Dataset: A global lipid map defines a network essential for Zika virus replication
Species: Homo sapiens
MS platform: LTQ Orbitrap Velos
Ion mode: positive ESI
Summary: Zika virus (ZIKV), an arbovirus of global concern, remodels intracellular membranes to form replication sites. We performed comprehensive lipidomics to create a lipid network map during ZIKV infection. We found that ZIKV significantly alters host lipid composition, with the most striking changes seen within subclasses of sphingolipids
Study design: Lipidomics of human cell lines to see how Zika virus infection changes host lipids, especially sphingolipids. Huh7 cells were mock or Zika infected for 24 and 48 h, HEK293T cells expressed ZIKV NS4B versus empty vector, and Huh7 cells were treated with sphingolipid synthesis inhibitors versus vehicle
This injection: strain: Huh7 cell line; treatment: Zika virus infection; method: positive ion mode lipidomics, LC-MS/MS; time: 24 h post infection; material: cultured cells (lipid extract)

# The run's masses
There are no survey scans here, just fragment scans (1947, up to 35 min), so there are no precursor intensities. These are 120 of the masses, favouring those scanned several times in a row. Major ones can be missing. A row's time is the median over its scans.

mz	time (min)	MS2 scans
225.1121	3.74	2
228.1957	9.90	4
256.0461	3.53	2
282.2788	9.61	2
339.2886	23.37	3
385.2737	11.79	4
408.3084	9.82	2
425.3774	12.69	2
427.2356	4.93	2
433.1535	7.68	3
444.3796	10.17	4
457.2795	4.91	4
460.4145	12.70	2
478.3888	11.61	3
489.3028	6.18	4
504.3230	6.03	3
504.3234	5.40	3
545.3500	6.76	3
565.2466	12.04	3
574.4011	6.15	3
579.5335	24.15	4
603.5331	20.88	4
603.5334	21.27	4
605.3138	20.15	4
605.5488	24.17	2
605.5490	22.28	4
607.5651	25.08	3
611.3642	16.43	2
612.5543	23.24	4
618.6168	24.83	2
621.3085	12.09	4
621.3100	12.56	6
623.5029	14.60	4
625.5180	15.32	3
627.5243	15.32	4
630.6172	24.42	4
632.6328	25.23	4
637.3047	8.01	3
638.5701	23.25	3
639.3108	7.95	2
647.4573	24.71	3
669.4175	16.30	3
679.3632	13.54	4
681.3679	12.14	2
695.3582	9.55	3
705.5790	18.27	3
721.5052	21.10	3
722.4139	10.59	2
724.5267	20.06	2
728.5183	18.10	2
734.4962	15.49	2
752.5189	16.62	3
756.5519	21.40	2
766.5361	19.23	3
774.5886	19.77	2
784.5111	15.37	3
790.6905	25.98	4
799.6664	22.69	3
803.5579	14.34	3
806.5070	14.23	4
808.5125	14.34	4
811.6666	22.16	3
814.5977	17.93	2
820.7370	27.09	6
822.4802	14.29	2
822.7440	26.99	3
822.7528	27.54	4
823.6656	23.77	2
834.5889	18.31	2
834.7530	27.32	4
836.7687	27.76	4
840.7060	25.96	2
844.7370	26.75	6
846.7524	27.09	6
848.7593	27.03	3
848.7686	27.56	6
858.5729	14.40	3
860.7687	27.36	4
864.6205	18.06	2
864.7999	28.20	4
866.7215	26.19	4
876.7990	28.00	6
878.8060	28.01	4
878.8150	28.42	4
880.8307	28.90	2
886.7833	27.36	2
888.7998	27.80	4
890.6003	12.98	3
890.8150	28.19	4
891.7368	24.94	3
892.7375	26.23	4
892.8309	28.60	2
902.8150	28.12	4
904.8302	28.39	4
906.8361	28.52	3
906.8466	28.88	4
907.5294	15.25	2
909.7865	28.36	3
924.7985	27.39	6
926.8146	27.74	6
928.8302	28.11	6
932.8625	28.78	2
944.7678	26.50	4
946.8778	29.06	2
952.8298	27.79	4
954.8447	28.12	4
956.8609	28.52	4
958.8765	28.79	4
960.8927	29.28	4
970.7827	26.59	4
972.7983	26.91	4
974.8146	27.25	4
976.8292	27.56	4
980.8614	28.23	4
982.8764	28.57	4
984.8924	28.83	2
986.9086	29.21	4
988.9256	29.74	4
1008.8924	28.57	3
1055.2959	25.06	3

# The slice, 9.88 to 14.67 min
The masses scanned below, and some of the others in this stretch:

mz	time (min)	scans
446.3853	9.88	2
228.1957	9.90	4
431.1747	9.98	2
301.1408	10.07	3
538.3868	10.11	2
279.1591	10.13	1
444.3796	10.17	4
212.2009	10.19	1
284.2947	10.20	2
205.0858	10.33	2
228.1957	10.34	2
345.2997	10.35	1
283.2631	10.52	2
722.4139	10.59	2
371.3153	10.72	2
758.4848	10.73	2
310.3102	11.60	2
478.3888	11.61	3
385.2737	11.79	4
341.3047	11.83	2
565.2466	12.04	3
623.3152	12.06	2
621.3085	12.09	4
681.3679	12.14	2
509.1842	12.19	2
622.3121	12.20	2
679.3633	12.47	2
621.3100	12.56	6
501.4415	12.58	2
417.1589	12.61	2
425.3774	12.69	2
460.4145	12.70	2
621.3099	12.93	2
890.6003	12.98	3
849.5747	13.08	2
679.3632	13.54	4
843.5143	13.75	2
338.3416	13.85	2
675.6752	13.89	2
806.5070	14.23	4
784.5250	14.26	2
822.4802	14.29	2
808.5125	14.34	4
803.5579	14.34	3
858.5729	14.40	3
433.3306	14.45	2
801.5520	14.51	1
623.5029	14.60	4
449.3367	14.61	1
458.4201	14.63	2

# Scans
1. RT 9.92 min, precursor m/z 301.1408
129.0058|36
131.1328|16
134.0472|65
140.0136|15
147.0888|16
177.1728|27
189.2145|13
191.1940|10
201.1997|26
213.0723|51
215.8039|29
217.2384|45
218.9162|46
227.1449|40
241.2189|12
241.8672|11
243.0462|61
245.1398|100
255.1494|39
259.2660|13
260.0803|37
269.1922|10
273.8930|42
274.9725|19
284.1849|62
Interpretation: Best ion formula, uncertain: C16H22NaO4+. Another ion of the same compound would help confirm this.

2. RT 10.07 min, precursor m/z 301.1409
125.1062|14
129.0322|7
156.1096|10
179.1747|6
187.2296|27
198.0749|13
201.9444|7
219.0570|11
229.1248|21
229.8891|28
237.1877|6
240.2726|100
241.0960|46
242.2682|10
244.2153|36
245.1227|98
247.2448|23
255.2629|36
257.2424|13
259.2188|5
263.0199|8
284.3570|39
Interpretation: Composition C16H22NaO4+; not identified further. Another ion of the same compound would help confirm this. Some main peaks are unassigned, so the spectrum may be mixed.

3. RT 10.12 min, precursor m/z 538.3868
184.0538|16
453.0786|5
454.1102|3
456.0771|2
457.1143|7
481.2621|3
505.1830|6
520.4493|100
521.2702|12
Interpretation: Composition C27H57NO7P+; not identified further. This scan alone may not settle the call. Some main peaks are unassigned, so the spectrum may be mixed.

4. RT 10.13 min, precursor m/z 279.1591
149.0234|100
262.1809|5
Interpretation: Likely formula C16H22O4 ([M+H]+, ion C16H23O4+).
Structure candidates for C16H22O4 [M+H]+, most likely first:
- Dibutyl phthalate, CCCCOC(=O)c1ccccc1C(=O)OCCCC, p=0.17
- Diisobutyl phthalate, CC(C)COC(=O)c1ccccc1C(=O)OCC(C)C, p=0.05
- Octyl hydrogen phthalate, CCCCCCCCOC(=O)c1ccccc1C(=O)O, p=0.04
- something else, p=0.74
Annotated peaks:
- 149.0234: C8H5O3+

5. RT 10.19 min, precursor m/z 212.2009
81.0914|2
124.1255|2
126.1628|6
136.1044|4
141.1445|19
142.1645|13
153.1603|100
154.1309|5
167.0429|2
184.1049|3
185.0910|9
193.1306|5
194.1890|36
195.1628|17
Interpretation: Best ion formula, uncertain: C13H26NO+. This scan alone may not settle the call. Some main peaks are unassigned, so the spectrum may be mixed.

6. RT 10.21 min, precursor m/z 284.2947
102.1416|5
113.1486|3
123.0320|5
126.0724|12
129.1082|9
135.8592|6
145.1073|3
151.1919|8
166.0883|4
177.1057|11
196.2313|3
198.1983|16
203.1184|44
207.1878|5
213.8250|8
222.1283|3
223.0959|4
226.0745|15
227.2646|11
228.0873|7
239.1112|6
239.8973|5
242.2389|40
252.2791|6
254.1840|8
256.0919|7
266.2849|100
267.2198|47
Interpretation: Best ion formula, uncertain: C18H38NO+.

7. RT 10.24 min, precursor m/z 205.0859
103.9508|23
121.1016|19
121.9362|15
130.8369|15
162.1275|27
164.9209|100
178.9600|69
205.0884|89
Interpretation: Reads as inorganic or metal-containing ion. This scan alone may not settle the call.

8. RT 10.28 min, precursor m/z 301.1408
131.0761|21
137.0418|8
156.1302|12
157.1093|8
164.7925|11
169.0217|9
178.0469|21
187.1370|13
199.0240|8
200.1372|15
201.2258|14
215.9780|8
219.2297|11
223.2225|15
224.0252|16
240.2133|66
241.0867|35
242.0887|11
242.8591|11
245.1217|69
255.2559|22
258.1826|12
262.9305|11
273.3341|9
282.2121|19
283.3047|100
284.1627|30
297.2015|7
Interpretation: Composition C16H22NaO4+; not identified further. Another ion of the same compound would help confirm this. Some main peaks are unassigned, so the spectrum may be mixed.

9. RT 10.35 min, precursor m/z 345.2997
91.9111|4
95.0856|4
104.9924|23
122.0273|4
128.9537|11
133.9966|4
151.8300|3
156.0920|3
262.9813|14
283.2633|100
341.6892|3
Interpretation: [M+H]+ of C20H40O4; probably 2-(2-hydroxyethoxy)ethyl hexadecanoate, CCCCCCCCCCCCCCCC(=O)OCCOCCO or a near isomer. Class: Fatty Acyls.
Annotated peaks:
- 283.2633: C18H35O2+ (C2H6O2 lost)

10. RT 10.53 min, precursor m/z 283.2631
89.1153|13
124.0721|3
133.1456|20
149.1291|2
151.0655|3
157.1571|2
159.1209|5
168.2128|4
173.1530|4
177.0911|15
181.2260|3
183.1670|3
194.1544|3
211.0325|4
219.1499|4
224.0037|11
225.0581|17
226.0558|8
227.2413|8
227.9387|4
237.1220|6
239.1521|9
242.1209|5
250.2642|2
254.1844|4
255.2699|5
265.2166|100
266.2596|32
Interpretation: Best ion formula, uncertain: C18H35O2+. This scan alone may not settle the call. Some main peaks are unassigned, so the spectrum may be mixed.

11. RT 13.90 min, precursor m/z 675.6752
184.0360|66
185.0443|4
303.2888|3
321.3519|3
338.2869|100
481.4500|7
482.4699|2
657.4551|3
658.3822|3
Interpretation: Best ion formula, uncertain: C44H87N2O2+. Another ion of the same compound would help confirm this.

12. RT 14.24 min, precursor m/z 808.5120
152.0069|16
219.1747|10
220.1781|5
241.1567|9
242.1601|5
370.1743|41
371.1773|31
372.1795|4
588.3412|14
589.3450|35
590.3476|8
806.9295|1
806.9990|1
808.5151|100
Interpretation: Best ion formula, uncertain: C48H69N3NaO6+. What was isolated is the M+2 isotope of that ion.

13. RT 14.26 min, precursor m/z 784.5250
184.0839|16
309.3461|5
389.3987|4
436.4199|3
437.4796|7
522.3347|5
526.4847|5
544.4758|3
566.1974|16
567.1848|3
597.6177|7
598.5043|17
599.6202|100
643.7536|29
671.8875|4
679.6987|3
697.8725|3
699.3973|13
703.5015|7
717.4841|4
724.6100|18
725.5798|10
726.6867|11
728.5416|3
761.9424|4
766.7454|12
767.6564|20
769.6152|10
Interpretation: Best ion formula, uncertain: C48H70N3O6+. Another ion of the same compound would help confirm this. Some main peaks are unassigned, so the spectrum may be mixed.

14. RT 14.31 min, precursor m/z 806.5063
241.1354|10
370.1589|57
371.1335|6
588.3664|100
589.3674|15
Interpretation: Likely formula C48H69N3O6 ([M+Na]+, ion C48H69N3NaO6+). This scan alone may not settle the call.
Annotated peaks:
- 370.1589: C28H20N+

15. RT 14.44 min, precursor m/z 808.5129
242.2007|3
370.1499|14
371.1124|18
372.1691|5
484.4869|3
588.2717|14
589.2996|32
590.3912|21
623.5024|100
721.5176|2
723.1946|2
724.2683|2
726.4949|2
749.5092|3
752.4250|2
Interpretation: PS 38:6, C44H74NO10P, [M+H]+; phosphatidylserine by its class-specific fragments. Sum composition; the individual chains are not resolved.
Annotated peaks:
- 371.1124: C20H19O7+

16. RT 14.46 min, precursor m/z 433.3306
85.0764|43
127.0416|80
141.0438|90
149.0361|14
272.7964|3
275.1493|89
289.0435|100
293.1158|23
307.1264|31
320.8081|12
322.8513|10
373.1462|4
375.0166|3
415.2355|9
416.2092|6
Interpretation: Best ion formula, uncertain: C27H45O4+. This scan alone may not settle the call. Some main peaks are unassigned, so the spectrum may be mixed.

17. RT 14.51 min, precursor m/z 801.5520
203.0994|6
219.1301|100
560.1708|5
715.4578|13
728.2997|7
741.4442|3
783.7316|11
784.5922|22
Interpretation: Best ion formula, uncertain: C48H73N4O6+. Another ion of the same compound would help confirm this. Some main peaks are unassigned, so the spectrum may be mixed.

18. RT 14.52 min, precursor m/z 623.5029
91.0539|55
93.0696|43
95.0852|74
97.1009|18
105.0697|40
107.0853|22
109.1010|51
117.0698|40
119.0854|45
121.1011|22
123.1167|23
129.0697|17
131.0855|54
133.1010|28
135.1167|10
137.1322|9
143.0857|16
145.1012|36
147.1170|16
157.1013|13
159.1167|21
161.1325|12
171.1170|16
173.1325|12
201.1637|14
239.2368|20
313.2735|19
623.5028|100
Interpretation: Likely formula C41H68O5 ([M+H-H2O]+, ion C41H67O4+).
Annotated peaks:
- 91.0539: C7H7+
- 93.0696: C7H9+
- 95.0852: C7H11+
- 97.1009: C7H13+
- 105.0697: C8H9+
- 107.0853: C8H11+
- 109.1010: C8H13+
- 117.0698: C9H9+
- 119.0854: C9H11+
- 121.1011: C9H13+
- 123.1167: C9H15+
- 129.0697: C10H9+
- 131.0855: C10H11+
- 133.1010: C10H13+
- 135.1167: C10H15+
- 137.1322: C10H17+
- 143.0857: C11H11+
- 145.1012: C11H13+
- 147.1170: C11H15+
- 157.1013: C12H13+
- 159.1167: C12H15+
- 161.1325: C12H17+
- 171.1170: C13H15+
- 173.1325: C13H17+
- 201.1637: C15H21+
- 239.2368: C16H31O+
- 313.2735: C19H37O3+
- 623.5028: precursor

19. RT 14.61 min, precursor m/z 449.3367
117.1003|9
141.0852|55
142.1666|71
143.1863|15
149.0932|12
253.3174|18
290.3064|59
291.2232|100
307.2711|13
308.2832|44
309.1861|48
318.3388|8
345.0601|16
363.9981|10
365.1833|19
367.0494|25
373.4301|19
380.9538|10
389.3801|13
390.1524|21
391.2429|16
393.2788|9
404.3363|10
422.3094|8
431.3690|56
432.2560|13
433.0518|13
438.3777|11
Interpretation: Best ion formula, uncertain: C26H45N2O4+. This scan alone may not settle the call. Some main peaks are unassigned, so the spectrum may be mixed.

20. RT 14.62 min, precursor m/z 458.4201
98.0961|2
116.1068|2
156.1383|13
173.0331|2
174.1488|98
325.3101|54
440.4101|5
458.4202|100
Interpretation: Likely formula C27H55NO4 ([M+H]+, ion C27H56NO4+). Class: Fatty Acyls.
Structure candidates for C27H55NO4 [M+H]+, most likely first:
- CCCCCCCCCCCCCCCCCC(=O)OC(C)CN(CC(C)O)CC(C)O (in silico), p=0.10
- something else, p=0.90
Annotated peaks:
- 156.1383: C9H18NO+
- 174.1488: C9H20NO2+
- 325.3101: C21H41O2+
- 440.4101: C27H54NO3+ (H2O lost)
- 458.4202: precursor

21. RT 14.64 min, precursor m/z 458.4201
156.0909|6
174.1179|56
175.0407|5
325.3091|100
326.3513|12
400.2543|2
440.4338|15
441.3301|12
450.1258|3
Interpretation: Composition C27H56NO4+; not identified further. Class: Fatty Acyls. This scan alone may not settle the call.
Annotated peaks:
- 325.3091: C21H41O2+

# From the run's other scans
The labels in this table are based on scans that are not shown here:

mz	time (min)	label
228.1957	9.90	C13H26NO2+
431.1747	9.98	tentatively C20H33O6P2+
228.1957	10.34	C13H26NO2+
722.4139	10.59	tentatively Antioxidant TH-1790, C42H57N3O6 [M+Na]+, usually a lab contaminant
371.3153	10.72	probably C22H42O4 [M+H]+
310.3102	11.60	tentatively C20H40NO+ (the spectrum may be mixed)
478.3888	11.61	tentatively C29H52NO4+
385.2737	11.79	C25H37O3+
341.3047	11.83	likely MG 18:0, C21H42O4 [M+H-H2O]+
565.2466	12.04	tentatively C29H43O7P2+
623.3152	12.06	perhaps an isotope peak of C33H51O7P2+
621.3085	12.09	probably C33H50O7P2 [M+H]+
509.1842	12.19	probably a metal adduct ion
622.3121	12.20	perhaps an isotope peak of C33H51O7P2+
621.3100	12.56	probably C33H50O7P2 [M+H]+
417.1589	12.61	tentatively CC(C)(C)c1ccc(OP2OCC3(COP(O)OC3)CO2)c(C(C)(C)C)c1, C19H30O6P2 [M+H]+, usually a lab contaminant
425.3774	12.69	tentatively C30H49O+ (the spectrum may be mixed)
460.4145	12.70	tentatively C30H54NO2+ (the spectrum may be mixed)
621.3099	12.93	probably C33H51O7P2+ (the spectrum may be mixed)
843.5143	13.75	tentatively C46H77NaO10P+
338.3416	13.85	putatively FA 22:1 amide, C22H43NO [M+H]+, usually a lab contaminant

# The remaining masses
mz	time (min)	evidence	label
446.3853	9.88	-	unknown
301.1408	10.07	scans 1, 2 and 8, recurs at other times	tentatively C16H22NaO4+ (perhaps background, or a peak's tail)
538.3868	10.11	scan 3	probably C27H57NO7P+ (the spectrum may be mixed)
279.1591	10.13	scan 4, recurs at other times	probably C16H22O4 [M+H]+ (perhaps background, or a peak's tail)
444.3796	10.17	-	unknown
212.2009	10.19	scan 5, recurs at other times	tentatively C13H26NO+ (the spectrum may be mixed) (perhaps background, or a peak's tail)
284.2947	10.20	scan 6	tentatively C18H38NO+
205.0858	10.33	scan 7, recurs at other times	probably an inorganic or metal-containing ion (perhaps background, or a peak's tail)
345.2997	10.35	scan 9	likely 2-(2-hydroxyethoxy)ethyl hexadecanoate or an isomer, C20H40O4 [M+H]+, usually a lab contaminant
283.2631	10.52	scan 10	tentatively C18H35O2+ (the spectrum may be mixed)
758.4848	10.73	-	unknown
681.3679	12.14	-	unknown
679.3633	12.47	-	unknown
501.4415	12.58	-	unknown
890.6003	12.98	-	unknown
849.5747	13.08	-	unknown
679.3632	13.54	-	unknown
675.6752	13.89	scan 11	tentatively C44H87N2O2+
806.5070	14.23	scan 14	probably C48H69N3O6 [M+Na]+
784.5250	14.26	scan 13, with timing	probably [M+H]+ of the molecule that gives 806.5070 (C48H69N3O6)
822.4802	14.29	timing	probably [M+K]+ of the molecule that gives 806.5070 (C48H69N3O6)
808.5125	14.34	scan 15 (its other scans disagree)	PS 38:6, C44H74NO10P [M+H]+
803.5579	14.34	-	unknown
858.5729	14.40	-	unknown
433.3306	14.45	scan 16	tentatively C27H45O4+ (the spectrum may be mixed)
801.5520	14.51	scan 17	tentatively C48H73N4O6+ (the spectrum may be mixed)
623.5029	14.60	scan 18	probably C41H68O5 [M+H-H2O]+
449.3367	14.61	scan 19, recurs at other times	tentatively C26H45N2O4+ (the spectrum may be mixed) (perhaps background, or a peak's tail)
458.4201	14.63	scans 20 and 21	probably C27H55NO4 [M+H]+

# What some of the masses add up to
- At 14.23 min, 3 masses probably come from one molecule, C48H69N3O6: 806.5070 [M+Na]+, 784.5250 [M+H]+ and 822.4802 [M+K]+.